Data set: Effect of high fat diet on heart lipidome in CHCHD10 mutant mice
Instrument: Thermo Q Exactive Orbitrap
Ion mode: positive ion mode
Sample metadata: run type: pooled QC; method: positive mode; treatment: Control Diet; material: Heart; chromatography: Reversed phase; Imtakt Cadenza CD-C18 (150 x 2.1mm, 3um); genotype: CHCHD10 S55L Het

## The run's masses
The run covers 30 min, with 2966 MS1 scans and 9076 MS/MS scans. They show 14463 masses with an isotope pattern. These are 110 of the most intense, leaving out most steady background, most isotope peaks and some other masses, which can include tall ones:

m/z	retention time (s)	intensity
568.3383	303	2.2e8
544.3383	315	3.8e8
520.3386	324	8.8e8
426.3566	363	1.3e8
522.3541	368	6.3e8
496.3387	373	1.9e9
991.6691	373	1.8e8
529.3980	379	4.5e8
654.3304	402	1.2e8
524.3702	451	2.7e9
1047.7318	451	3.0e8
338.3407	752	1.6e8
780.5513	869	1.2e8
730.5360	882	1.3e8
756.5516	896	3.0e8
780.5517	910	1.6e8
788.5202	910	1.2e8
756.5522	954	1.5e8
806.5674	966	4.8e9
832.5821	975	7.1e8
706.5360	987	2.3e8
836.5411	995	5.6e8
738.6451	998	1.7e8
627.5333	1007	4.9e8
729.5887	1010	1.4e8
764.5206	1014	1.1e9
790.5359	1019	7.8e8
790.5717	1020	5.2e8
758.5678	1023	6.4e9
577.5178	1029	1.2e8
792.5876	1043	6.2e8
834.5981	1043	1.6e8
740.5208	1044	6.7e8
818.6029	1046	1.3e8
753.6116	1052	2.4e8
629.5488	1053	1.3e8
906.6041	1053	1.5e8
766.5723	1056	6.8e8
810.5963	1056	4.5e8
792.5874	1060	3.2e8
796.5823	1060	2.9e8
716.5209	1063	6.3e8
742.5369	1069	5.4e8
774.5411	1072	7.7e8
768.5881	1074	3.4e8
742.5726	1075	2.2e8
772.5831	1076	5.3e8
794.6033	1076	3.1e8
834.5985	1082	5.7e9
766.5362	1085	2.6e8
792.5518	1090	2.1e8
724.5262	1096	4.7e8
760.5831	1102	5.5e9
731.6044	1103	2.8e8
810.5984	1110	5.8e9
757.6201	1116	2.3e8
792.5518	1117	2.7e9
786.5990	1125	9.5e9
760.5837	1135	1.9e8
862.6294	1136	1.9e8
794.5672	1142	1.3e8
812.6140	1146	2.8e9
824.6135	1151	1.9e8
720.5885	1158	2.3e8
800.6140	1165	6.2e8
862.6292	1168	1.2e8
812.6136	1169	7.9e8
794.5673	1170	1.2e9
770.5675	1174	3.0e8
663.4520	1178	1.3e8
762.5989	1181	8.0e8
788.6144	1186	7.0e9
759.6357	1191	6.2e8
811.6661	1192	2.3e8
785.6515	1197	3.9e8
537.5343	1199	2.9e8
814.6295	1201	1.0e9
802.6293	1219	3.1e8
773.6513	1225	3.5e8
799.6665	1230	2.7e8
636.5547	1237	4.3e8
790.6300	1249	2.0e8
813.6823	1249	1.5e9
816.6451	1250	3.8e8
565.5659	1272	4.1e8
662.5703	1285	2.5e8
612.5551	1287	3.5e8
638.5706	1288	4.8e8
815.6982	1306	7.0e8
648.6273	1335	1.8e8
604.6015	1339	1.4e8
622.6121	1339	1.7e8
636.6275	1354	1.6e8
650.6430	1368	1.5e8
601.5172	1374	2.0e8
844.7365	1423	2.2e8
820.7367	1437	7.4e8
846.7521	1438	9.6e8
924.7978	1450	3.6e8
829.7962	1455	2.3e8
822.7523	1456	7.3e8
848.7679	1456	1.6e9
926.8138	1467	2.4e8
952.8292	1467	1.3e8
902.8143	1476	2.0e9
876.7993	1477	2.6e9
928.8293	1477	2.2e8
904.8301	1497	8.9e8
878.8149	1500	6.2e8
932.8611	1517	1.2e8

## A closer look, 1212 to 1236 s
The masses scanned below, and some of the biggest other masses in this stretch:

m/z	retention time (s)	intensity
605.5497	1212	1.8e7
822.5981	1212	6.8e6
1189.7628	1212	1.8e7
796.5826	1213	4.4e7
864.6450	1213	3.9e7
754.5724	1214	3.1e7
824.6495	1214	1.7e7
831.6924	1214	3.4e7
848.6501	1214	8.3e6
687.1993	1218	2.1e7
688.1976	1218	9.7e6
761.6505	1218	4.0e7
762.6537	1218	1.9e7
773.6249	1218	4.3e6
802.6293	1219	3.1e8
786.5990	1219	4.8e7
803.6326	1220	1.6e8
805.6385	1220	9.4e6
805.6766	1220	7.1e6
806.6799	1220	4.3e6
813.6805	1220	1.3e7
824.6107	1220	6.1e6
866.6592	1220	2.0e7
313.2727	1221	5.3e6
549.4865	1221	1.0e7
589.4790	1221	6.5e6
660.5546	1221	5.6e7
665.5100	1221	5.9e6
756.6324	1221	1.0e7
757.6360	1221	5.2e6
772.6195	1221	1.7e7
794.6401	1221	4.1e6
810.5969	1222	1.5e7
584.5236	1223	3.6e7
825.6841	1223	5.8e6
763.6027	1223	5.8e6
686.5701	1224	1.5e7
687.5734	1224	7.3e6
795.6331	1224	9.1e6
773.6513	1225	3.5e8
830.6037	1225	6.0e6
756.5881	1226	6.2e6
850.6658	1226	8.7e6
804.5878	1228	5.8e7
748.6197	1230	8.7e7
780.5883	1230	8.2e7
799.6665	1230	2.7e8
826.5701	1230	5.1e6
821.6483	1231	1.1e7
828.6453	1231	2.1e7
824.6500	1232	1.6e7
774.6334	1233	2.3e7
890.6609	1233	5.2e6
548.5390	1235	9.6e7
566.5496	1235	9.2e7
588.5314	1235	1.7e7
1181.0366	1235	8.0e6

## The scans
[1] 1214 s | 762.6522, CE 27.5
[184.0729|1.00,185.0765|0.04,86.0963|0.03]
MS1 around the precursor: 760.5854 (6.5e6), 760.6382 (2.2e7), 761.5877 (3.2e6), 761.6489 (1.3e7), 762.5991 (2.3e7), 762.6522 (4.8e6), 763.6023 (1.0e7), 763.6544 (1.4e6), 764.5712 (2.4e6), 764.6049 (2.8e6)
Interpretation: Likely the lipid SM 38:0;O2 (C43H89N2O6P, [M+H]+). The selected precursor is its M+1 isotope peak. Confidence 0.77. The spectrum may be mixed.

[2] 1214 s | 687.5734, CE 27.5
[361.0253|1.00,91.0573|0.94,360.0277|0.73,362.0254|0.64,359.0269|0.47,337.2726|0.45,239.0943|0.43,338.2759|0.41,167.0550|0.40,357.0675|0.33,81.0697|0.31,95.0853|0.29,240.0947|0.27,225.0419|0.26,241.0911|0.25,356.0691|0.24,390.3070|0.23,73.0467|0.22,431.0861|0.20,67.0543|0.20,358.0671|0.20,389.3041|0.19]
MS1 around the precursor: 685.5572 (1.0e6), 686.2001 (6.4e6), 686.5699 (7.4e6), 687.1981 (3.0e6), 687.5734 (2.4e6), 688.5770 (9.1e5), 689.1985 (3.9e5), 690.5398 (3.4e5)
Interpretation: The ion is C43H76NO5+. The selected precursor is its M+1 isotope peak. The spectrum may be mixed.

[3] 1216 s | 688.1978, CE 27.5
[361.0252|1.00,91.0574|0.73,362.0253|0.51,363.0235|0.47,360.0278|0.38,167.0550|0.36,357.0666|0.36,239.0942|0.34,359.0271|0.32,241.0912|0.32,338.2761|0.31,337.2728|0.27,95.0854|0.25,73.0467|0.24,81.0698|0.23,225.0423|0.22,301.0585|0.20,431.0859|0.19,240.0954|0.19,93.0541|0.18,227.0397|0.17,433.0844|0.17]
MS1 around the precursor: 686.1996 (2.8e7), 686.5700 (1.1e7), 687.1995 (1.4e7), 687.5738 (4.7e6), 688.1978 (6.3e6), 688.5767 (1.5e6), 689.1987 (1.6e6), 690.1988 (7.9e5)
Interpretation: By mass alone: 95.0854 C7H11+, 93.0541 C3H9O3+, 81.0698 C6H9+.

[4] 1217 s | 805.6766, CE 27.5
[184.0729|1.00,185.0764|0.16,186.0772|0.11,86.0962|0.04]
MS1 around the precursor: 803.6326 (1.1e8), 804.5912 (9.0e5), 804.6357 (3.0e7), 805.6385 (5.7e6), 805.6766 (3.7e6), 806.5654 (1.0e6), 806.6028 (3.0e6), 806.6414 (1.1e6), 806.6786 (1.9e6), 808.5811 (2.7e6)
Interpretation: Ion formula probably C45H94N2O7P+. Confidence 0.74. The spectrum may be mixed.

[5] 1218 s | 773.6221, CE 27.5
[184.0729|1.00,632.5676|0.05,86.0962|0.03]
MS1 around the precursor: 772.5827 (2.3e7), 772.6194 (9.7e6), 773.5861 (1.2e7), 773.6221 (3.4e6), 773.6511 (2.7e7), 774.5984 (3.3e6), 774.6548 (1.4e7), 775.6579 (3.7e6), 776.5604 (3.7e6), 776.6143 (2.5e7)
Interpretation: Likely the lipid PC O-36:2 (C44H86NO7P, [M+H]+). The selected precursor is its M+1 isotope peak. Confidence 0.90. The spectrum may be mixed.

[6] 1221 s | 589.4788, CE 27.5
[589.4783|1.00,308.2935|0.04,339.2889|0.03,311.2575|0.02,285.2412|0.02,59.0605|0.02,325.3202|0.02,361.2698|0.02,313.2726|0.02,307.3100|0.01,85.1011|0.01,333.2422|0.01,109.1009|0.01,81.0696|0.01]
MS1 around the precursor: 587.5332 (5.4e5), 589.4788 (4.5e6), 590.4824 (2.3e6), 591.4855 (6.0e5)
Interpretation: The ion is C35H66NaO5+. Confidence 0.92.
Peak formulas, by exact mass:
m/z 81.0696 C6H9+
m/z 85.1011 C6H13+
m/z 109.1009 C8H13+
m/z 285.2412 C17H33O3+
m/z 311.2575 C19H35O3+
m/z 313.2726 C19H37O3+
m/z 339.2889 C21H39O3+
m/z 361.2698 C21H38NaO3+
m/z 589.4783 C35H66NaO5+ precursor

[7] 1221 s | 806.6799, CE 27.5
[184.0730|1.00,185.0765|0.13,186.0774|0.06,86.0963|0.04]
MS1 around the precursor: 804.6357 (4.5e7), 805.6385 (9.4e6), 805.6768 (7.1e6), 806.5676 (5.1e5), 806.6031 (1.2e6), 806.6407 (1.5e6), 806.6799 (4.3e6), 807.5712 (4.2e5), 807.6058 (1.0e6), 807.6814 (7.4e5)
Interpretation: Ion formula probably C45H94N2O7P+. The selected precursor is its M+1 isotope peak. Confidence 0.73.

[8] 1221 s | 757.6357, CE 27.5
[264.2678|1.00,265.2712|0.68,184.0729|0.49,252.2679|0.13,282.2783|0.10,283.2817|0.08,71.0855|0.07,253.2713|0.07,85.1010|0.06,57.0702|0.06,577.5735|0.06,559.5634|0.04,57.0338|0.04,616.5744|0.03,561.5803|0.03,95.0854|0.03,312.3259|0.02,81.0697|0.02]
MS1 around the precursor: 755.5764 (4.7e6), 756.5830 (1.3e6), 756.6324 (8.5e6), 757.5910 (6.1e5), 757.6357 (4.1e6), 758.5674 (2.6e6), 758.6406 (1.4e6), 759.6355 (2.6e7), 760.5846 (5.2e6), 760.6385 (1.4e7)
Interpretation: By mass alone: 85.1010 C6H13+, 71.0855 C5H11+, 57.0702 C4H9+.

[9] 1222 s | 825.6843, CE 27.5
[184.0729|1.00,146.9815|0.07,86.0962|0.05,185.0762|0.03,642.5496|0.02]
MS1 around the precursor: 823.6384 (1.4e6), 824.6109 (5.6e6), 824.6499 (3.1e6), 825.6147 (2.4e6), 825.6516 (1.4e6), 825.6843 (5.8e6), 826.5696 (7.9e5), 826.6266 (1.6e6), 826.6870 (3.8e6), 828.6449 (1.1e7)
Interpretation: A weak lead: SM 43:3;O2, C48H93N2O6P, [M+H]+. Confidence 0.66.
Peak formulas, by exact mass:
m/z 86.0962 C5H12N+

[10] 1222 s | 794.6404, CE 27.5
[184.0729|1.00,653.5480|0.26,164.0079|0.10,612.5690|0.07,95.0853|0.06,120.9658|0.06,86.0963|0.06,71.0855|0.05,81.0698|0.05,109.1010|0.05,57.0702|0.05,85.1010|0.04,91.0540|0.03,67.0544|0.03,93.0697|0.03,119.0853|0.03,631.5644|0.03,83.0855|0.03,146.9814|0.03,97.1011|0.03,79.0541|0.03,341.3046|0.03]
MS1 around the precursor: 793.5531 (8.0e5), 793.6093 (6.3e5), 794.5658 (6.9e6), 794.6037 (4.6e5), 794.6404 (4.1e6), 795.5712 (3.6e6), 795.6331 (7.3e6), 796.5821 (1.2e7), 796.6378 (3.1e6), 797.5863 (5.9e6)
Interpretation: Ion formula probably C47H89NO6P+. Another ion of the same compound would help confirm this. Confidence 0.80. The spectrum may be mixed.
Peak formulas, by exact mass:
m/z 57.0702 C4H9+
m/z 71.0855 C5H11+
m/z 81.0698 C6H9+
m/z 85.1010 C6H13+
m/z 86.0963 C5H12N+
m/z 95.0853 C7H11+
m/z 109.1010 C8H13+
m/z 612.5690 C41H74NO2+

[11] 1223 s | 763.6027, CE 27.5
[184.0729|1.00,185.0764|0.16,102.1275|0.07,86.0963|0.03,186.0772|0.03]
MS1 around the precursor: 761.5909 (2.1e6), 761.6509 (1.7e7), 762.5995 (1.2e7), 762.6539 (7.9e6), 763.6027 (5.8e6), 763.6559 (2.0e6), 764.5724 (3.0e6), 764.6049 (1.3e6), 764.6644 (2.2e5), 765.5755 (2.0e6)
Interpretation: Lipid PC 34:0 (C42H84NO8P, [M+H]+); chains and positions are not fixed. The selected precursor is its M+1 isotope peak. Confidence 0.93.

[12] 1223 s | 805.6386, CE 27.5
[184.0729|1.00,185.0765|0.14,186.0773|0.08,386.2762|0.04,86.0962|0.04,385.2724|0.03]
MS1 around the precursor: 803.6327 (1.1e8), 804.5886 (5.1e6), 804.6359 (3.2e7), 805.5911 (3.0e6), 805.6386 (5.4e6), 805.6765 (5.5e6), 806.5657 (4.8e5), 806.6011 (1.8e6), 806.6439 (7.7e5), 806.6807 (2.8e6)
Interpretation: A weak lead: PC 36:1, C44H86NO8P, [M+NH4]+. Another ion of the same compound would help confirm this. Confidence 0.53. The spectrum may be mixed.

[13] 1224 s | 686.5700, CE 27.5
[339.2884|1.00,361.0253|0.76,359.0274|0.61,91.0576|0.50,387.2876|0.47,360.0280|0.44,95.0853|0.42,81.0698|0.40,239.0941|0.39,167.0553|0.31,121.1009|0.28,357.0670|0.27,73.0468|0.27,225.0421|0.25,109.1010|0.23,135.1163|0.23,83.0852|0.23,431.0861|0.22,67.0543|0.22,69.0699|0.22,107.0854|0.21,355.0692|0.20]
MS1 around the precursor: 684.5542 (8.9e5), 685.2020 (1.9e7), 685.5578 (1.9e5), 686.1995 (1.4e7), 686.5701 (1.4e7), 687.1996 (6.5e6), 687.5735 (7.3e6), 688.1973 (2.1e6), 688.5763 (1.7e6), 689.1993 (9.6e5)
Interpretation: Ion formula probably C43H76NO5+. Confidence 0.86. The spectrum may be mixed.
Peak formulas, by exact mass:
m/z 67.0543 C5H7+
m/z 69.0699 C5H9+
m/z 81.0698 C6H9+
m/z 83.0852 C6H11+
m/z 95.0853 C7H11+
m/z 107.0854 C8H11+
m/z 109.1010 C8H13+
m/z 121.1009 C9H13+
m/z 135.1163 C10H15+
m/z 239.0941 C15H13NO2+•
m/z 339.2884 C21H39O3+
m/z 387.2876 C25H39O3+

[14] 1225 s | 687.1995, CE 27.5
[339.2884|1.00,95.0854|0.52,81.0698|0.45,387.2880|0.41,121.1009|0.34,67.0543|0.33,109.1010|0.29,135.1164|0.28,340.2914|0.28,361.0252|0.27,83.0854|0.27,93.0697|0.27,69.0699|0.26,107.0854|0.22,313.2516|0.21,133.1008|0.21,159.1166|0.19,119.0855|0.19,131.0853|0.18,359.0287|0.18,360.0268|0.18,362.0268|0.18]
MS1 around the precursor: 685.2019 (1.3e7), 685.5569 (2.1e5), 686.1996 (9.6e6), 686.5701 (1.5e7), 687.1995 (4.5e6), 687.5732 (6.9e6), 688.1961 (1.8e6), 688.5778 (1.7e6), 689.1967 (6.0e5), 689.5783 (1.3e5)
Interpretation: By mass alone: 159.1166 C12H15+, 135.1164 C10H15+, 133.1008 C10H13+, 131.0853 C10H11+, 121.1009 C9H13+, 119.0855 C9H11+, 109.1010 C8H13+, 107.0854 C8H11+, 95.0854 C7H11+, 93.0697 C7H9+, 83.0854 C6H11+, 81.0698 C6H9+, 69.0699 C5H9+, 67.0543 C5H7+. The spectrum may be mixed.

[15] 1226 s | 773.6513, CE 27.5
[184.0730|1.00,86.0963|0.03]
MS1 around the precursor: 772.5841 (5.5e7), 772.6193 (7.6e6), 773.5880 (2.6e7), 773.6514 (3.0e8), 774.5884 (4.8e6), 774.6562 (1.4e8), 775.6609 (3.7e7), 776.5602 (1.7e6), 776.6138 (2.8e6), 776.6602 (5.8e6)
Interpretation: SM 39:1;O2, C44H89N2O6P, [M+H]+; sphingomyelin by its class-specific fragments. Only the total of carbons and double bonds is known.

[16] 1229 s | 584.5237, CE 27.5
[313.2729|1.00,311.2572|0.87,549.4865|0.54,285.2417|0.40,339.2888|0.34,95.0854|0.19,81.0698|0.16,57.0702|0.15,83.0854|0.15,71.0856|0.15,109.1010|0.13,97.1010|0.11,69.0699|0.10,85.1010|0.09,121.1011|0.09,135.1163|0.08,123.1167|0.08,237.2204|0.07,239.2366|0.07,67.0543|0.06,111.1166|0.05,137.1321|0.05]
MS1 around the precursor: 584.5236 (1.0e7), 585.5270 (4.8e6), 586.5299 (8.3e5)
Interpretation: [M+NH4]+ of DG 32:1, C35H66O5 (rule-based lipid annotation). Only the total of carbons and double bonds is known.
Peak formulas, by exact mass:
m/z 57.0702 C4H9+
m/z 67.0543 C5H7+
m/z 69.0699 C5H9+
m/z 71.0856 C5H11+
m/z 81.0698 C6H9+
m/z 83.0854 C6H11+
m/z 85.1010 C6H13+
m/z 95.0854 C7H11+
m/z 97.1010 C7H13+
m/z 109.1010 C8H13+
m/z 111.1166 C8H15+
m/z 121.1011 C9H13+
m/z 123.1167 C9H15+
m/z 135.1163 C10H15+
m/z 137.1321 C10H17+
m/z 237.2204 C16H29O+
m/z 239.2366 C16H31O+
m/z 285.2417 C17H33O3+
m/z 311.2572 C19H35O3+
m/z 313.2729 C19H37O3+
m/z 339.2888 C21H39O3+
m/z 549.4865 C35H65O4+ (H2O + NH3 lost)

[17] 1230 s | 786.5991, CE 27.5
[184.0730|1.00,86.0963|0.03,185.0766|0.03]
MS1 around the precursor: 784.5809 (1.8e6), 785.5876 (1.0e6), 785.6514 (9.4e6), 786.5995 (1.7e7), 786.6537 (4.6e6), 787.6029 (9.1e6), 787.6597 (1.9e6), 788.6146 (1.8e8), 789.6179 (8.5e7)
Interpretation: The ion is C44H85NO8P+. Confidence 1.00. Class: Glycerophospholipids.

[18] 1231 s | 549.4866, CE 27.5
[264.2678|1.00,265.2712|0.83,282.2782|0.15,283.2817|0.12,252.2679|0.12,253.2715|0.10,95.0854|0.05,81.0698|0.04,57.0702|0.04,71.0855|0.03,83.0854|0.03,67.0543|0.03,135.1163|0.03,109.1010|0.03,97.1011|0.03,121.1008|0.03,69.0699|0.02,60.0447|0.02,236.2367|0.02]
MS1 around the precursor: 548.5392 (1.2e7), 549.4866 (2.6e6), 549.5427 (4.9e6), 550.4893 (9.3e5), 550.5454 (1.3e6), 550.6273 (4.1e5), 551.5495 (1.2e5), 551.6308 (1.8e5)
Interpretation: Comes out with scan 16, and the two masses fit one molecule, C35H66O5, as [M+NH4]+ there and [M+H-H2O]+ here. The ion is then C35H65O4+.

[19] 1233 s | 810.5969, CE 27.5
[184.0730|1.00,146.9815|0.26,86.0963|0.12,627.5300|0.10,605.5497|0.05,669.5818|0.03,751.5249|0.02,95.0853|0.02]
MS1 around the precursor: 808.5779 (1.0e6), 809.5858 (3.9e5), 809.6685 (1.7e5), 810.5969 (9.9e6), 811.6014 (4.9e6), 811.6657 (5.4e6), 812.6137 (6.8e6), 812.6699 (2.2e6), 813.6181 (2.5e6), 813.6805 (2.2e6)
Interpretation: The ion is C44H86NNaO8P+. Confidence 0.95. Class: Glycerophospholipids.
Peak formulas, by exact mass:
m/z 86.0963 C5H12N+
m/z 146.9815 C2H5NaO4P+
m/z 605.5497 C39H73O4+
m/z 627.5300 C39H72NaO4+

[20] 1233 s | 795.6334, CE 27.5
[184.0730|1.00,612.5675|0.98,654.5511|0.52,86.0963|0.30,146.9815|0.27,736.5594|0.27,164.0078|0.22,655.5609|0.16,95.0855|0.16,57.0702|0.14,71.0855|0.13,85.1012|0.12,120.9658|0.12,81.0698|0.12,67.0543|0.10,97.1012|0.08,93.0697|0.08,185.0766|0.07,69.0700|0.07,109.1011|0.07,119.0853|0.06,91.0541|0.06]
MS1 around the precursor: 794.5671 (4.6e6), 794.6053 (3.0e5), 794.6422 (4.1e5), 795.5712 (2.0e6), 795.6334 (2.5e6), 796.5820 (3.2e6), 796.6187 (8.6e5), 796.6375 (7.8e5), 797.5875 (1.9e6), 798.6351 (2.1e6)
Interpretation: Comes out with scan 15, and together they fit one molecule, C44H89N2O6P, as [M+H]+ there and [M+Na]+ here. The ion is then C44H89N2NaO6P+.
Peak formulas, by exact mass:
m/z 57.0702 C4H9+
m/z 67.0543 C5H7+
m/z 69.0700 C5H9+
m/z 71.0855 C5H11+
m/z 81.0698 C6H9+
m/z 85.1012 C6H13+
m/z 86.0963 C5H12N+
m/z 91.0541 C7H7+
m/z 93.0697 C7H9+
m/z 95.0855 C7H11+
m/z 97.1012 C7H13+
m/z 109.1011 C8H13+
m/z 119.0853 C9H11+
m/z 146.9815 C2H5NaO4P+
m/z 164.0078 C2H8NNaO4P+
m/z 612.5675 C39H75NNaO2+
m/z 736.5594 C41H80NNaO6P+ (C3H9N lost)

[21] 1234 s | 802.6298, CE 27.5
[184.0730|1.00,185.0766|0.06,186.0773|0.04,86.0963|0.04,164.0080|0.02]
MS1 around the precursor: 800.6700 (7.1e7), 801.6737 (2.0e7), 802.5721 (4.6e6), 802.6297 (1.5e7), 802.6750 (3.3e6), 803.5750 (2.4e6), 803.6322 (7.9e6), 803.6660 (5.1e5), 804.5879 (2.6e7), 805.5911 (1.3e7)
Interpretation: Fragments are those of a phosphatidylcholine. Mass fits PC 37:1, C45H88NO8P, as [M+H]+.

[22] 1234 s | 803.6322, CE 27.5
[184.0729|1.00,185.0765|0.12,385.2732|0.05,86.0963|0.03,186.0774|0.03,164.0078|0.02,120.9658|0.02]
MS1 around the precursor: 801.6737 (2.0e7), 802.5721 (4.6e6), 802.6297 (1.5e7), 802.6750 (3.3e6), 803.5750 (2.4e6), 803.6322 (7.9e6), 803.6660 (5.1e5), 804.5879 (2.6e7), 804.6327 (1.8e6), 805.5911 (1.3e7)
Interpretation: Lipid PC 37:1 (C45H88NO8P, [M+H]+); chains and positions are not fixed. The selected precursor is its M+1 isotope peak. Confidence 0.91.

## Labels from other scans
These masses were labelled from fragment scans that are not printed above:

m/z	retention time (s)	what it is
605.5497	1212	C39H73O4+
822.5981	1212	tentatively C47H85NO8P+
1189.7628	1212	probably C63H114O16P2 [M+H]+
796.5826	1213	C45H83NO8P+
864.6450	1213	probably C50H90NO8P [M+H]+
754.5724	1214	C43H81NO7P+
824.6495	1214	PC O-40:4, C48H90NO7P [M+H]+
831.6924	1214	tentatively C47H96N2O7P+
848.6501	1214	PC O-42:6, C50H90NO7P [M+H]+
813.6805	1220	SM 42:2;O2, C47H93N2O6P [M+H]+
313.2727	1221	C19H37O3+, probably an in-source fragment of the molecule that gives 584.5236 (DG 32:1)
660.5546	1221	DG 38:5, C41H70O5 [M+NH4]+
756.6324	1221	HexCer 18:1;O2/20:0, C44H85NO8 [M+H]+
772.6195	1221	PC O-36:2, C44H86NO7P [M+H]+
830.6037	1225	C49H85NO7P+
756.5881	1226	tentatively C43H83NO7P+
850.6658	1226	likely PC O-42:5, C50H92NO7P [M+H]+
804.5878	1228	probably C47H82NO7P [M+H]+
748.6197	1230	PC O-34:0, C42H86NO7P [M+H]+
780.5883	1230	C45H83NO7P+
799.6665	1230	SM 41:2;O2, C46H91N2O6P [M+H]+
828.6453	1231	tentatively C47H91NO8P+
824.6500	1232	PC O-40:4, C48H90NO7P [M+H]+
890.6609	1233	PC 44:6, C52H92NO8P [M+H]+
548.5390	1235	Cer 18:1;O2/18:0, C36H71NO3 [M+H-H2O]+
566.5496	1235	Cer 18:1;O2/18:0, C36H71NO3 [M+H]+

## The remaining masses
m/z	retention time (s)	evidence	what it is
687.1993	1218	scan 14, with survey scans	probably an isotope peak of 684.2011
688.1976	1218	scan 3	no label
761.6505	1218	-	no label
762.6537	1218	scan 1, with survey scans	probably an isotope peak of 761.6505
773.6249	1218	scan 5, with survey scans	probably an isotope peak of 772.6195
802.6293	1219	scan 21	PC 37:1, C45H88NO8P [M+H]+
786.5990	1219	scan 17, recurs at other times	C44H85NO8P+ (perhaps background, or a peak's tail)
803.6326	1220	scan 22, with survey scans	probably an isotope peak of 802.6293
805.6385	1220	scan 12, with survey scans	probably an isotope peak of 802.6293, and not the ion that its scan alone suggests
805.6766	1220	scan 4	tentatively C45H94N2O7P+ (the spectrum may be mixed)
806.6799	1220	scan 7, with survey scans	probably an isotope peak of 805.6766
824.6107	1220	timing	probably [M+Na]+ of the molecule that gives 802.6293 (PC 37:1)
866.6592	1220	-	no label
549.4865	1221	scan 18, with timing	probably [M+H-H2O]+ of the molecule that gives 584.5236 (DG 32:1)
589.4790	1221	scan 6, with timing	probably [M+Na]+ of the molecule that gives 584.5236 (DG 32:1)
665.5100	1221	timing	probably [M+Na]+ of the molecule that gives 660.5546 (DG 38:5)
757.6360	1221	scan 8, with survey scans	probably an isotope peak of 756.6324
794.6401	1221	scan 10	tentatively C47H89NO6P+ (the spectrum may be mixed)
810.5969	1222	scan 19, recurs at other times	C44H86NNaO8P+ (perhaps background, or a peak's tail)
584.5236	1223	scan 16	DG 32:1, C35H66O5 [M+NH4]+
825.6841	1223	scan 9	tentatively SM 43:3;O2, C48H93N2O6P [M+H]+
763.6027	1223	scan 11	perhaps an isotope peak of C42H85NO8P+
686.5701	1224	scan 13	tentatively C43H76NO5+ (the spectrum may be mixed)
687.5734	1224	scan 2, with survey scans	probably an isotope peak of 686.5701
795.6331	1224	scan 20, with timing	probably [M+Na]+ of the molecule that gives 773.6513 (SM 39:1;O2)
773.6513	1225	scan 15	SM 39:1;O2, C44H89N2O6P [M+H]+
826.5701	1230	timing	probably [M+Na]+ of the molecule that gives 804.5878 (C47H82NO7P)
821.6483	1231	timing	probably [M+Na]+ of the molecule that gives 799.6665 (SM 41:2;O2)
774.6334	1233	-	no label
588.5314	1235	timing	probably [M+Na]+ of the molecule that gives 566.5496 (Cer 18:1;O2/18:0)
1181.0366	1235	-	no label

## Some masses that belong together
- At 1219 s, 2 masses probably come from one molecule, PC 37:1 (C45H88NO8P): 802.6293 [M+H]+ and 824.6107 [M+Na]+.
- At 1221 s, 2 masses probably come from one molecule, DG 38:5 (C41H70O5): 660.5546 [M+NH4]+ and 665.5100 [M+Na]+.
- At 1223 s, 4 masses probably come from one molecule, DG 32:1 (C35H66O5): 584.5236 [M+NH4]+, 589.4790 [M+Na]+, 549.4865 [M+H-H2O]+ and 313.2727 fragment.
- At 1225 s, 2 masses probably come from one molecule, SM 39:1;O2 (C44H89N2O6P): 773.6513 [M+H]+ and 795.6331 [M+Na]+.
- At 1228 s, 2 masses probably come from one molecule, C47H82NO7P: 804.5878 [M+H]+ and 826.5701 [M+Na]+.
- At 1230 s, 2 masses probably come from one molecule, SM 41:2;O2 (C46H91N2O6P): 799.6665 [M+H]+ and 821.6483 [M+Na]+.
- At 1235 s, 2 masses probably come from one molecule, Cer 18:1;O2/18:0 (C36H71NO3): 566.5496 [M+H]+ and 588.5314 [M+Na]+.